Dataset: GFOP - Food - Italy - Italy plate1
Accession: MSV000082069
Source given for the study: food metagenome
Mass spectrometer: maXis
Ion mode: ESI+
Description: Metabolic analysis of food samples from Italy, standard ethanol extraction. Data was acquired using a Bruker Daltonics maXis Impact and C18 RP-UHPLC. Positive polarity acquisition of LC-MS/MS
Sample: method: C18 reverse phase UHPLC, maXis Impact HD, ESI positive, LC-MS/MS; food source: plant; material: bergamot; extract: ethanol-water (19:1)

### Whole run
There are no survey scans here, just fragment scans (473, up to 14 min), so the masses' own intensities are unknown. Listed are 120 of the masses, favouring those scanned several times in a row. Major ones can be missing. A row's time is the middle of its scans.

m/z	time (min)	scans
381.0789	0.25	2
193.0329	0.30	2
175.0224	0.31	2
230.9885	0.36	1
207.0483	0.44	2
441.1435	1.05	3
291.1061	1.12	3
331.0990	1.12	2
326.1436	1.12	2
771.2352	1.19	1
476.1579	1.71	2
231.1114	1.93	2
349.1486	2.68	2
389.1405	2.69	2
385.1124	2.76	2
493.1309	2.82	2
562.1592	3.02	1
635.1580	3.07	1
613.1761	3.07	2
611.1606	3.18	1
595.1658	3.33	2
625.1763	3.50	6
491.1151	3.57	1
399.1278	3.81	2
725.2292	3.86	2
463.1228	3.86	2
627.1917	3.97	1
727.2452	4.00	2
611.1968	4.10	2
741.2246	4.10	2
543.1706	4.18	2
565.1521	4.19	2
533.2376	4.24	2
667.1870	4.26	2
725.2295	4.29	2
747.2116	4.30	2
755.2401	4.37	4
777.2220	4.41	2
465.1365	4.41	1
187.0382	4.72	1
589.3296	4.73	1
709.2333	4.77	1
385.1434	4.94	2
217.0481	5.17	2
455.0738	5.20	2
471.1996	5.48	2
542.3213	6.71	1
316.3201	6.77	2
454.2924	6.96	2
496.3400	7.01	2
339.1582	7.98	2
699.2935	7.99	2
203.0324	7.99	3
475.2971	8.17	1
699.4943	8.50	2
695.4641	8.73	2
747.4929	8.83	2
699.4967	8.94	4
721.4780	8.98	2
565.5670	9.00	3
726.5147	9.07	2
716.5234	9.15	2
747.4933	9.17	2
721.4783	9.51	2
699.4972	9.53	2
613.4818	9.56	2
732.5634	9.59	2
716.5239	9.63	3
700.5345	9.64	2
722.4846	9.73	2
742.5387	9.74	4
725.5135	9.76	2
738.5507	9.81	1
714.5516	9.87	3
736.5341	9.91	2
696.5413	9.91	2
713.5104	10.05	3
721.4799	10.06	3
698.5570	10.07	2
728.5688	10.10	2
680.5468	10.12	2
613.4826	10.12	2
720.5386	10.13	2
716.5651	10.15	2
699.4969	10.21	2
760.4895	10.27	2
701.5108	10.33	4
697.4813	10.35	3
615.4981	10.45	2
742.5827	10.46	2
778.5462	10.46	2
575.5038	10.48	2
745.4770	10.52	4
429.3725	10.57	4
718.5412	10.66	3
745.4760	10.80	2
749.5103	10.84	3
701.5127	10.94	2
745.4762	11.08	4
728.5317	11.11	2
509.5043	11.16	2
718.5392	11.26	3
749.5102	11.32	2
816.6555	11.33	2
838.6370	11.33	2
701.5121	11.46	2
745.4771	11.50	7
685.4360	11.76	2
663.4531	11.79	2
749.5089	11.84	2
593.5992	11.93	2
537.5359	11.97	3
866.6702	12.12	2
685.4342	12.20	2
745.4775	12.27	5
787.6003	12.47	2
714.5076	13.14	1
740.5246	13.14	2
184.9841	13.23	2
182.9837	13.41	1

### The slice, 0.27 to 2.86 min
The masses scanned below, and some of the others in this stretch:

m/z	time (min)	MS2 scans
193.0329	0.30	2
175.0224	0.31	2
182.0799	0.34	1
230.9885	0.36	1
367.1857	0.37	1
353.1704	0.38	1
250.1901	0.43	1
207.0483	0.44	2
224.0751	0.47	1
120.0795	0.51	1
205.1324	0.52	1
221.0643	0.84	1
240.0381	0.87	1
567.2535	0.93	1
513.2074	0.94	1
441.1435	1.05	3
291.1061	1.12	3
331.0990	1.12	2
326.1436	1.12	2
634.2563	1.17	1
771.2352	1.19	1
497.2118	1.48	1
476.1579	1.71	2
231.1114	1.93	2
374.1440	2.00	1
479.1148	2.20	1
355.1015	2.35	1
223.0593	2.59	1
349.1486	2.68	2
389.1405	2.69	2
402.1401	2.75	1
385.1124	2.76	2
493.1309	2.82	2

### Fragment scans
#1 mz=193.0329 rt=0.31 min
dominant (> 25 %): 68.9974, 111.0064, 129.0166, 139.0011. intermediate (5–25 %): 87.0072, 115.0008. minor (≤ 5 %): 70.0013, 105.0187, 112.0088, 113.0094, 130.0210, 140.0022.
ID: [M+H]+, C6H8O7, O=C(O)CC(O)(CC(=O)O)C(=O)O, Citric acid [level 2].
Peak assignments: 68.9974 C3HO2+; 87.0072 C3H3O3+; 111.0064 C5H3O3+; 115.0008 C4H3O4+; 129.0166 C5H5O4+

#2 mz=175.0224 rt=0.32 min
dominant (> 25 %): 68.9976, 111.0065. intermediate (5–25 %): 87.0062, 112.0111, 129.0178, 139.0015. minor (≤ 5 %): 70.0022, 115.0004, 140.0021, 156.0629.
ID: Comes out with scan 1, and together they fit one molecule, C6H8O7, as [M+H]+ there and [M+H-H2O]+ here. The ion is then C6H7O6+.
Peak assignments: 68.9976 C3HO2+; 87.0062 C3H3O3+; 111.0065 C5H3O3+; 115.0004 C4H3O4+; 129.0178 C5H5O4+

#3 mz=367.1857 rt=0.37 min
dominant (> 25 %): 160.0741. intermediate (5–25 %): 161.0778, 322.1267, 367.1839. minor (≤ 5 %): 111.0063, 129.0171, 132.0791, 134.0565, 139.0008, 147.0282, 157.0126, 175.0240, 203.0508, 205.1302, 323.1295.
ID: [M+H]+ of C18H26N2O6; a weak lead is CN(C)CCc1c[nH]c2ccc(OC3OC(CO)C(O)C(O)C3O)cc12 or something close to it. (p = 0.54).
Peak assignments: 160.0741 C10H10NO+; 322.1267 C16H20NO6+; 367.1839 precursor

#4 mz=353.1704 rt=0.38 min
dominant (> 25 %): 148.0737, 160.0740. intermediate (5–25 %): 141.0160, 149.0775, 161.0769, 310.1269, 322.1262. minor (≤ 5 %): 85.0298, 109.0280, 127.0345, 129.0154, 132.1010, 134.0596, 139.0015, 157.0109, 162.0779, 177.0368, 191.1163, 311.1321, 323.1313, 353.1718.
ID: [M+H]+ of C17H24N2O6; a weak lead is CNCCc1c[nH]c2ccc(OC3OC(CO)C(O)C(O)C3O)cc12 or something close to it. (p = 0.63). Likely class: Organooxygen compounds.
Peak assignments: 141.0160 C6H5O4+; 148.0737 C9H10NO+; 160.0740 C10H10NO+; 310.1269 C15H20NO6+; 322.1262 C16H20NO6+

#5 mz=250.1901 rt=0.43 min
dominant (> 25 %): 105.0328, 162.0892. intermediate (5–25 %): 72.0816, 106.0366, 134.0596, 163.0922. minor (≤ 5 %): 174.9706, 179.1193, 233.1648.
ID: Likely formula C14H23N3O ([M+H]+, ion C14H24N3O+). (p = 0.98).
Possible structures for C14H23N3O [M+H]+ (probability): 0.30 N-[4-(3-aminopropylamino)butyl]benzamide, NCCCNCCCCNC(=O)c1ccccc1; 0.12 N-[3-(4-aminobutylamino)propyl]benzamide, NCCCCNCCCNC(=O)c1ccccc1 (in silico); 0.58 none of these
Peak assignments: 72.0816 C4H10N+; 105.0328 C7H5O+; 134.0596 C8H8NO+; 162.0892 C10H12NO+; 233.1648 C14H21N2O+

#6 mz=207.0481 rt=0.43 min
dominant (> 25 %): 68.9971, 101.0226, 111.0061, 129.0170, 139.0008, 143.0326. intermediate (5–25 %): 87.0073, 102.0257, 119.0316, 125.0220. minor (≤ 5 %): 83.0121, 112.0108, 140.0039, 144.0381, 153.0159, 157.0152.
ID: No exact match. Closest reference: Citric acid, O=C(O)CC(O)(CC(=O)O)C(=O)O ([M+H]+ 193.0343), shifted by +14.0157 (+CH2). Formula C7H10O7, [M+H]+. Treat the relationship as a lead only.
Peak assignments: 68.9971 C3HO2+; 83.0121 C4H3O2+; 87.0073 C3H3O3+; 101.0226 C4H5O3+; 111.0061 C5H3O3+; 125.0220 C6H5O3+; 129.0170 C5H5O4+; 143.0326 C6H7O4+; 153.0159 C7H5O4+

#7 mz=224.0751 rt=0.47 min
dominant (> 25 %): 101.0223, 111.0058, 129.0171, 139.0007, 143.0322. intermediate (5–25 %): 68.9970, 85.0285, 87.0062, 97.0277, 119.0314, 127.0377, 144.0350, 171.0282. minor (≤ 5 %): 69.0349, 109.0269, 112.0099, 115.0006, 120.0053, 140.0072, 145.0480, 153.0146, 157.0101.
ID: Appears at about the same time as scan 6, and together they fit one molecule, C7H10O7, as [M+H]+ there and [M+NH4]+ here. So this ion is probably C7H14NO7+.
Possible structures for C7H10O7 [M+NH4]+ (probability): 0.27 3-Hydroxy-3-(methoxycarbonyl)pentanedioic acid, COC(=O)C(O)(CC(=O)O)CC(=O)O; 0.07 2-hydroxy-2-(2-methoxy-2-oxoethyl)butanedioic acid, COC(=O)CC(O)(CC(=O)O)C(=O)O; 0.66 none of these
Peak assignments: 68.9970 C3HO2+; 85.0285 C4H5O2+; 87.0062 C3H3O3+; 97.0277 C5H5O2+; 101.0223 C4H5O3+; 109.0269 C6H5O2+; 111.0058 C5H3O3+; 119.0314 C4H7O4+; 127.0377 C6H7O3+; 129.0171 C5H5O4+; 143.0322 C6H7O4+; 145.0480 C6H9O4+; 157.0101 C6H5O5+; 171.0282 C7H7O5+

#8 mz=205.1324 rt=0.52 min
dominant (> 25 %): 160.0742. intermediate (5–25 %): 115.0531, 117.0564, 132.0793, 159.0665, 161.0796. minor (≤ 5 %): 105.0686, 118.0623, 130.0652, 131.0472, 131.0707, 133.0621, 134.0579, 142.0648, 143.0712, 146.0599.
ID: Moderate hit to Bufotenine, N(C)(C)CCc1c[nH]c2ccc(O)cc12; C12H16N2O as [M+H]+. The formula is firmer than the structure. The spectrum does not separate it from Psilocin (CN(C)CCc1c[nH]c2cccc(O)c12).
Peak assignments: 115.0531 C9H7+; 132.0793 C9H10N+; 134.0579 C8H8NO+; 142.0648 C10H8N+; 160.0742 C10H10NO+

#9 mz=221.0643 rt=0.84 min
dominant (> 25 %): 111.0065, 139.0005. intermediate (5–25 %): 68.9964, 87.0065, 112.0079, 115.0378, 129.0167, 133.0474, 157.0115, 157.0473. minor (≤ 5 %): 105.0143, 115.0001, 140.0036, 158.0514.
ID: Likely formula C8H12O7 ([M+H]+, ion C8H13O7+). (p = 1.00). Likely class: Carboxylic acids and derivatives.
Possible structures for C8H12O7 [M+H]+ (probability): 0.40 2-(2-ethoxy-2-oxoethyl)-2-hydroxybutanedioic acid, CCOC(=O)CC(O)(CC(=O)O)C(=O)O; 0.04 Citronensauredimethylester, COC(=O)CC(O)(CC(=O)OC)C(=O)O; 0.03 3-ethoxycarbonyl-3-hydroxypentanedioic acid, CCOC(=O)C(O)(CC(=O)O)CC(=O)O; 0.53 none of these
Peak assignments: 68.9964 C3HO2+; 87.0065 C3H3O3+; 111.0065 C5H3O3+; 115.0378 C5H7O3+; 129.0167 C5H5O4+; 133.0474 C5H9O4+; 157.0115 C6H5O5+; 157.0473 C7H9O4+

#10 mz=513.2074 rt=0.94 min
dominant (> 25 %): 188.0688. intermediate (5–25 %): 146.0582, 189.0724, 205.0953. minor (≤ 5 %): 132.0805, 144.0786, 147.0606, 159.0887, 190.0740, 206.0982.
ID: Tentative formulas, best first: C23H33N2O11+, score 0.09. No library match.

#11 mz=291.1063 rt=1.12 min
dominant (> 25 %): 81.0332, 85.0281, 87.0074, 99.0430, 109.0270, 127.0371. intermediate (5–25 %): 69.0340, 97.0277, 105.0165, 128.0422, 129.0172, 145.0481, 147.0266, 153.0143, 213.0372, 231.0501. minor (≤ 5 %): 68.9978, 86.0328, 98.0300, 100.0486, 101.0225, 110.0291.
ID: Ion formula C12H19O8+; adduct and structure open. (p = 1.00).
Possible structures for C12H20O9 [M+H-H2O]+ (probability): 0.18 CC(C)OC1OC(COC(=O)CC(=O)O)C(O)C(O)C1O (in silico); 0.82 none of these
Peak assignments: 68.9978 C3HO2+; 69.0340 C4H5O+; 81.0332 C5H5O+; 85.0281 C4H5O2+; 87.0074 C3H3O3+; 97.0277 C5H5O2+; 99.0430 C5H7O2+; 105.0165 C3H5O4+; 109.0270 C6H5O2+; 127.0371 C6H7O3+; 129.0172 C5H5O4+; 145.0481 C6H9O4+; 147.0266 C5H7O5+; 213.0372 C9H9O6+; 231.0501 C9H11O7+

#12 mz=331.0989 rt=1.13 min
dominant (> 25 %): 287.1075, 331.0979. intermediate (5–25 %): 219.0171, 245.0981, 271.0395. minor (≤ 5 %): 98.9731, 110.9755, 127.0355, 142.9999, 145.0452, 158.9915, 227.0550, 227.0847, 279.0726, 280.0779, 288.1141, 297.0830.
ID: Likely formula C12H20O9 ([M+Na]+, ion C12H20NaO9+). (p = 0.92).
Possible structures for C12H20O9 [M+Na]+ (probability): 0.13 CC(C)OC1OC(COC(=O)CC(=O)O)C(O)C(O)C1O (in silico); 0.06 CCCOC1OC(COC(=O)CC(=O)O)C(O)C(O)C1O (in silico); 0.81 none of these
Peak assignments: 127.0355 C4H8NaO3+; 145.0452 C4H10NaO4+; 158.9915 C5H3O6+; 227.0550 C10H11O6+; 227.0847 C9H16NaO5+; 245.0981 C9H18NaO6+; 271.0395 C9H12NaO8+; 287.1075 C11H20NaO7+; 331.0979 precursor

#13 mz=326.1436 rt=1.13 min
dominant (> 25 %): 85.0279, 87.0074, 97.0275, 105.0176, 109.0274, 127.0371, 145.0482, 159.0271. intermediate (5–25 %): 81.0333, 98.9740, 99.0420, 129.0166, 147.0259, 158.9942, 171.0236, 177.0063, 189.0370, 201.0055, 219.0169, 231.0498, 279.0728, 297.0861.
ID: Appears at about the same time as scan 12, and together they fit one molecule, C12H20O9, as [M+Na]+ there and [M+NH4]+ here. That would make the ion C12H24NO9+.
Possible structures for C12H20O9 [M+NH4]+ (probability): 0.13 CC(C)OC1OC(COC(=O)CC(=O)O)C(O)C(O)C1O (in silico); 0.05 CCCOC1OC(COC(=O)CC(=O)O)C(O)C(O)C1O (in silico); 0.82 none of these
Peak assignments: 81.0333 C5H5O+; 85.0279 C4H5O2+; 87.0074 C3H3O3+; 97.0275 C5H5O2+; 99.0420 C5H7O2+; 105.0176 C3H5O4+; 109.0274 C6H5O2+; 127.0371 C6H7O3+; 129.0166 C5H5O4+; 145.0482 C6H9O4+; 147.0259 C5H7O5+; 159.0271 C6H7O5+; 231.0498 C9H11O7+

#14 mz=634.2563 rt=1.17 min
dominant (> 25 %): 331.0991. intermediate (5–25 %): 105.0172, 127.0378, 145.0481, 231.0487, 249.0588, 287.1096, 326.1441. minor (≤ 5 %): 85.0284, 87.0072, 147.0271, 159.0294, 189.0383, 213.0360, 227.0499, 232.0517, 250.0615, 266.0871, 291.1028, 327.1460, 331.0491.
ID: Comes out with scan 12, and the two masses fit one molecule, C12H20O9, as [M+Na]+ there and [2M+NH4]+ here. The ion is then C24H44NO18+.
Peak assignments: 105.0172 C3H5O4+; 127.0378 C6H7O3+; 145.0481 C6H9O4+; 231.0487 C9H11O7+; 249.0588 C9H13O8+; 287.1096 C13H19O7+; 326.1441 C12H24NO9+; 331.0991 C14H19O9+

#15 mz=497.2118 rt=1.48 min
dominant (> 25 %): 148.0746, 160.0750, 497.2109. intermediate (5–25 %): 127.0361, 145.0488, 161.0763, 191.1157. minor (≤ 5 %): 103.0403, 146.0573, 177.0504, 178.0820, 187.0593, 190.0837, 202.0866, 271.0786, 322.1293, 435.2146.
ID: Likely formula C23H32N2O10 ([M+H]+, ion C23H33N2O10+). (p = 0.98). Likely class: Saccharolipids.
Possible structures for C23H32N2O10 [M+H]+ (probability): 0.18 CNCCc1c[nH]c2ccc(OC3OC(COC(=O)CC(C)(O)CC(=O)O)C(O)C(O)C3O)cc12 (in silico); 0.82 none of these
Peak assignments: 127.0361 C6H7O3+; 145.0488 C6H9O4+; 148.0746 C9H10NO+; 160.0750 C10H10NO+; 187.0593 C8H11O5+; 191.1157 C11H15N2O+; 202.0866 C12H12NO2+; 497.2109 precursor

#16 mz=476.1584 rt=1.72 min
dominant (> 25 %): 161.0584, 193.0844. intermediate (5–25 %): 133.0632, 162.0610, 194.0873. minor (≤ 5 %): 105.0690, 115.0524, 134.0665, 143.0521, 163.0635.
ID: Best ion formula, uncertain: C20H30NO10S+. (p = 0.69).
Peak assignments: 105.0690 C8H9+; 133.0632 C9H9O+; 161.0584 C10H9O2+; 193.0844 C11H13O3+

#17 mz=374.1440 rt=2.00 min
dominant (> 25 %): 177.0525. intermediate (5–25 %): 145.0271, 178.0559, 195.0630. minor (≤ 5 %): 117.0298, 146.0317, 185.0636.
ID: Likely formula C16H20O9 ([M+NH4]+, ion C16H24NO9+). (p = 1.00).
Peak assignments: 145.0271 C9H5O2+; 177.0525 C10H9O3+; 185.0636 C5H13O7+; 195.0630 C10H11O4+

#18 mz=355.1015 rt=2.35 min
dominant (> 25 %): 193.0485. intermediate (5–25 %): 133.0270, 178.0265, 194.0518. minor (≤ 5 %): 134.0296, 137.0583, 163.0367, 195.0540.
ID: [M+H]+ of C16H18O9; a weak lead is Scopolin, COc1cc2ccc(=O)oc2cc1OC1OC(CO)C(O)C(O)C1O or something close to it. (p = 0.65). Likely class: Coumarins and derivatives.
Possible structures for C16H18O9 [M+H]+ (probability): 0.05 Scopolin, COc1cc2ccc(=O)oc2cc1OC1OC(CO)C(O)C(O)C1O; 0.05 daphnetin 7-O-methyl ether 8-glucoside, COc1ccc2ccc(=O)oc2c1OC1OC(CO)C(O)C(O)C1O; 0.04 Magnolioside, COc1cc2oc(=O)ccc2cc1OC1OC(CO)C(O)C(O)C1O; 0.86 none of these
Peak assignments: 133.0270 C8H5O2+; 193.0485 C10H9O4+

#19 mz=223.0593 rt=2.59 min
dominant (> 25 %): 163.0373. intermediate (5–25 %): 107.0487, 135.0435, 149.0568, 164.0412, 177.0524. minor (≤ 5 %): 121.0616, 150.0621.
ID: Likely formula C11H10O5 ([M+H]+, ion C11H11O5+). (p = 0.88).
Possible structures for C11H10O5 [M+H]+ (probability): 0.06 2-(5-methoxy-3-oxo-1H-2-benzofuran-1-yl)acetic acid, COc1ccc2c(c1)C(=O)OC2CC(=O)O; 0.05 2-(7-hydroxy-2-oxo-3,4-dihydrochromen-4-yl)acetic acid, O=C(O)CC1CC(=O)Oc2cc(O)ccc21; 0.89 none of these
Peak assignments: 107.0487 C7H7O+; 135.0435 C8H7O2+; 149.0568 C9H9O2+; 163.0373 C9H7O3+; 177.0524 C10H9O3+

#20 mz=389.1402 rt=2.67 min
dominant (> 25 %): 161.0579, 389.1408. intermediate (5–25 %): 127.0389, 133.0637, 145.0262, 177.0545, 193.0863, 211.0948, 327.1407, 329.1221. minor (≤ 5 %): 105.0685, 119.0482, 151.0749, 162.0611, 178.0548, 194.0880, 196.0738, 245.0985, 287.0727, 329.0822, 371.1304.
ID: Likely formula C15H26O10 ([M+Na]+, ion C15H26NaO10+). A better scan would help confirm this. (p = 0.93).
Possible structures for C15H26O10 [M+Na]+ (probability): 0.34 CC(C)OC1OC(COC(=O)CC(C)(O)CC(=O)O)C(O)C(O)C1O; 0.09 CC(C)OC1OC(CO)C(OC(=O)CC(C)(O)CC(=O)O)C(O)C1O; 0.57 none of these
Peak assignments: 105.0685 C8H9+; 119.0482 C8H7O+; 127.0389 C6H7O3+; 133.0637 C9H9O+; 151.0749 C9H11O2+; 161.0579 C10H9O2+; 177.0545 C10H9O3+; 193.0863 C11H13O3+; 211.0948 C11H15O4+; 327.1407 C14H24NaO7+; 329.0822 C12H18NaO9+; 329.1221 C15H21O8+; 371.1304 C15H24NaO9+; 389.1408 precursor

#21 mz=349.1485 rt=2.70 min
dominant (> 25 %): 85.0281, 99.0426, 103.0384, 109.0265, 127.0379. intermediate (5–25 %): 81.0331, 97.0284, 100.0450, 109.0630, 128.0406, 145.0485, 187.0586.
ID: Ion formula C15H25O9+; adduct and structure open. (p = 1.00).
Peak assignments: 81.0331 C5H5O+; 85.0281 C4H5O2+; 97.0284 C5H5O2+; 99.0426 C5H7O2+; 103.0384 C4H7O3+; 109.0265 C6H5O2+; 109.0630 C7H9O+; 127.0379 C6H7O3+; 145.0485 C6H9O4+; 187.0586 C8H11O5+

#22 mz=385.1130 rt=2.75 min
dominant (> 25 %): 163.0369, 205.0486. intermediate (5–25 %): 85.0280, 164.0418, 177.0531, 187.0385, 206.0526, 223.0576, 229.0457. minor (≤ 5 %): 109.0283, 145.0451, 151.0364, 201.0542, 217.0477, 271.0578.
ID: Likely formula C17H20O10 ([M+H]+, ion C17H21O10+). (p = 0.99). Likely class: Organooxygen compounds.
Peak assignments: 85.0280 C4H5O2+; 109.0283 C6H5O2+; 163.0369 C9H7O3+; 177.0531 C10H9O3+; 187.0385 C11H7O3+; 205.0486 C11H9O4+; 223.0576 C11H11O5+

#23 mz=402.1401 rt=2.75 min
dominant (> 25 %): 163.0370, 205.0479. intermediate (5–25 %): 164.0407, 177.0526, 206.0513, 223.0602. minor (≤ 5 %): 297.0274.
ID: Comes out with scan 22, and the two masses fit one molecule, C17H20O10, as [M+H]+ there and [M+NH4]+ here. So this ion is probably C17H24NO10+.
Peak assignments: 163.0370 C9H7O3+; 177.0526 C10H9O3+; 205.0479 C11H9O4+

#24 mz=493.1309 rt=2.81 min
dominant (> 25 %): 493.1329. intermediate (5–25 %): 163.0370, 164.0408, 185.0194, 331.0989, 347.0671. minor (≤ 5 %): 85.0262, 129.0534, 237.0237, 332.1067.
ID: Likely formula C21H26O12 ([M+Na]+, ion C21H26NaO12+). (p = 0.93).
Possible structures for C21H26O12 [M+Na]+ (probability): 0.16 CC1OC(OCC2OC(Oc3ccc4ccc(=O)oc4c3)C(O)C(O)C2O)C(O)C(O)C1O; 0.14 CC1OC(OC2C(Oc3ccc4ccc(=O)oc4c3)OC(CO)C(O)C2O)C(O)C(O)C1O; 0.70 none of these
Peak assignments: 129.0534 C6H9O3+; 163.0370 C9H7O3+; 185.0194 C9H6NaO3+; 237.0237 C7H9O9+; 347.0671 C15H16NaO8+; 493.1329 precursor

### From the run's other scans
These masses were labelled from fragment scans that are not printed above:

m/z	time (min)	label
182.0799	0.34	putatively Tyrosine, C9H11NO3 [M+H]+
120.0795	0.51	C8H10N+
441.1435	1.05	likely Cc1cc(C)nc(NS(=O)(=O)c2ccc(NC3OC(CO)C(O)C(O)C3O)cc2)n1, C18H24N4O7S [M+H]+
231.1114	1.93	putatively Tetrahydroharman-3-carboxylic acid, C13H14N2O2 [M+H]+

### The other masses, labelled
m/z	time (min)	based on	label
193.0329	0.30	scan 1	putatively Citric acid, C6H8O7 [M+H]+
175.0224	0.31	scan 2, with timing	probably [M+H-H2O]+ of the molecule that gives 193.0329 (putatively Citric acid)
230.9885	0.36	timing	probably [M+K]+ of the molecule that gives 193.0329 (putatively Citric acid)
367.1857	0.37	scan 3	tentatively CN(C)CCc1c[nH]c2ccc(OC3OC(CO)C(O)C(O)C3O)cc12 or an isomer, C18H26N2O6 [M+H]+
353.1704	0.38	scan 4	tentatively CNCCc1c[nH]c2ccc(OC3OC(CO)C(O)C(O)C3O)cc12 or an isomer, C17H24N2O6 [M+H]+
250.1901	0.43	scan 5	probably C14H23N3O [M+H]+
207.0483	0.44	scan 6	probably C7H10O7 [M+H]+
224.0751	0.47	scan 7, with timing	probably [M+NH4]+ of the molecule that gives 207.0483 (C7H10O7)
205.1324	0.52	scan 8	tentatively Bufotenine or an isomer, C12H16N2O [M+H]+
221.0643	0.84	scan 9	probably C8H12O7 [M+H]+
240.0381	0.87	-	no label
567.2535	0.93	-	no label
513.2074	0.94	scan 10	no label
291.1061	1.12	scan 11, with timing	probably [M+H-H2O]+ of the molecule that gives 326.1436 (C12H20O9)
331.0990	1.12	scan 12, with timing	probably [M+Na]+ of the molecule that gives 326.1436 (C12H20O9)
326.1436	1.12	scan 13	probably C12H20O9 [M+NH4]+
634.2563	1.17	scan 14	probably C12H20O9 [2M+NH4]+
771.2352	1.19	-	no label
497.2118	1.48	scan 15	probably C23H32N2O10 [M+H]+
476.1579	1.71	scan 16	tentatively C20H30NO10S+
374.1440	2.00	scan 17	probably C16H20O9 [M+NH4]+
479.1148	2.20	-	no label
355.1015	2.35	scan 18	tentatively Scopolin or an isomer, C16H18O9 [M+H]+
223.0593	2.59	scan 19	probably C11H10O5 [M+H]+
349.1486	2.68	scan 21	C15H25O9+
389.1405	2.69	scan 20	probably C15H26O10 [M+Na]+
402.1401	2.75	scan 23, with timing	probably [M+NH4]+ of the molecule that gives 385.1124 (C17H20O10)
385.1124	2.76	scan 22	probably C17H20O10 [M+H]+
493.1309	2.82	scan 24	probably C21H26O12 [M+Na]+

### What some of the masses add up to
- At 0.30 min, 3 masses probably come from one molecule, putatively Citric acid (C6H8O7): 193.0329 [M+H]+, 230.9885 [M+K]+ and 175.0224 [M+H-H2O]+.
- At 0.44 min, 2 masses probably come from one molecule, C7H10O7: 207.0483 [M+H]+ and 224.0751 [M+NH4]+.
- At 1.12 min, 3 masses probably come from one molecule, C12H20O9: 326.1436 [M+NH4]+, 331.0990 [M+Na]+ and 291.1061 [M+H-H2O]+.
- At 2.76 min, 2 masses probably come from one molecule, C17H20O10: 385.1124 [M+H]+ and 402.1401 [M+NH4]+.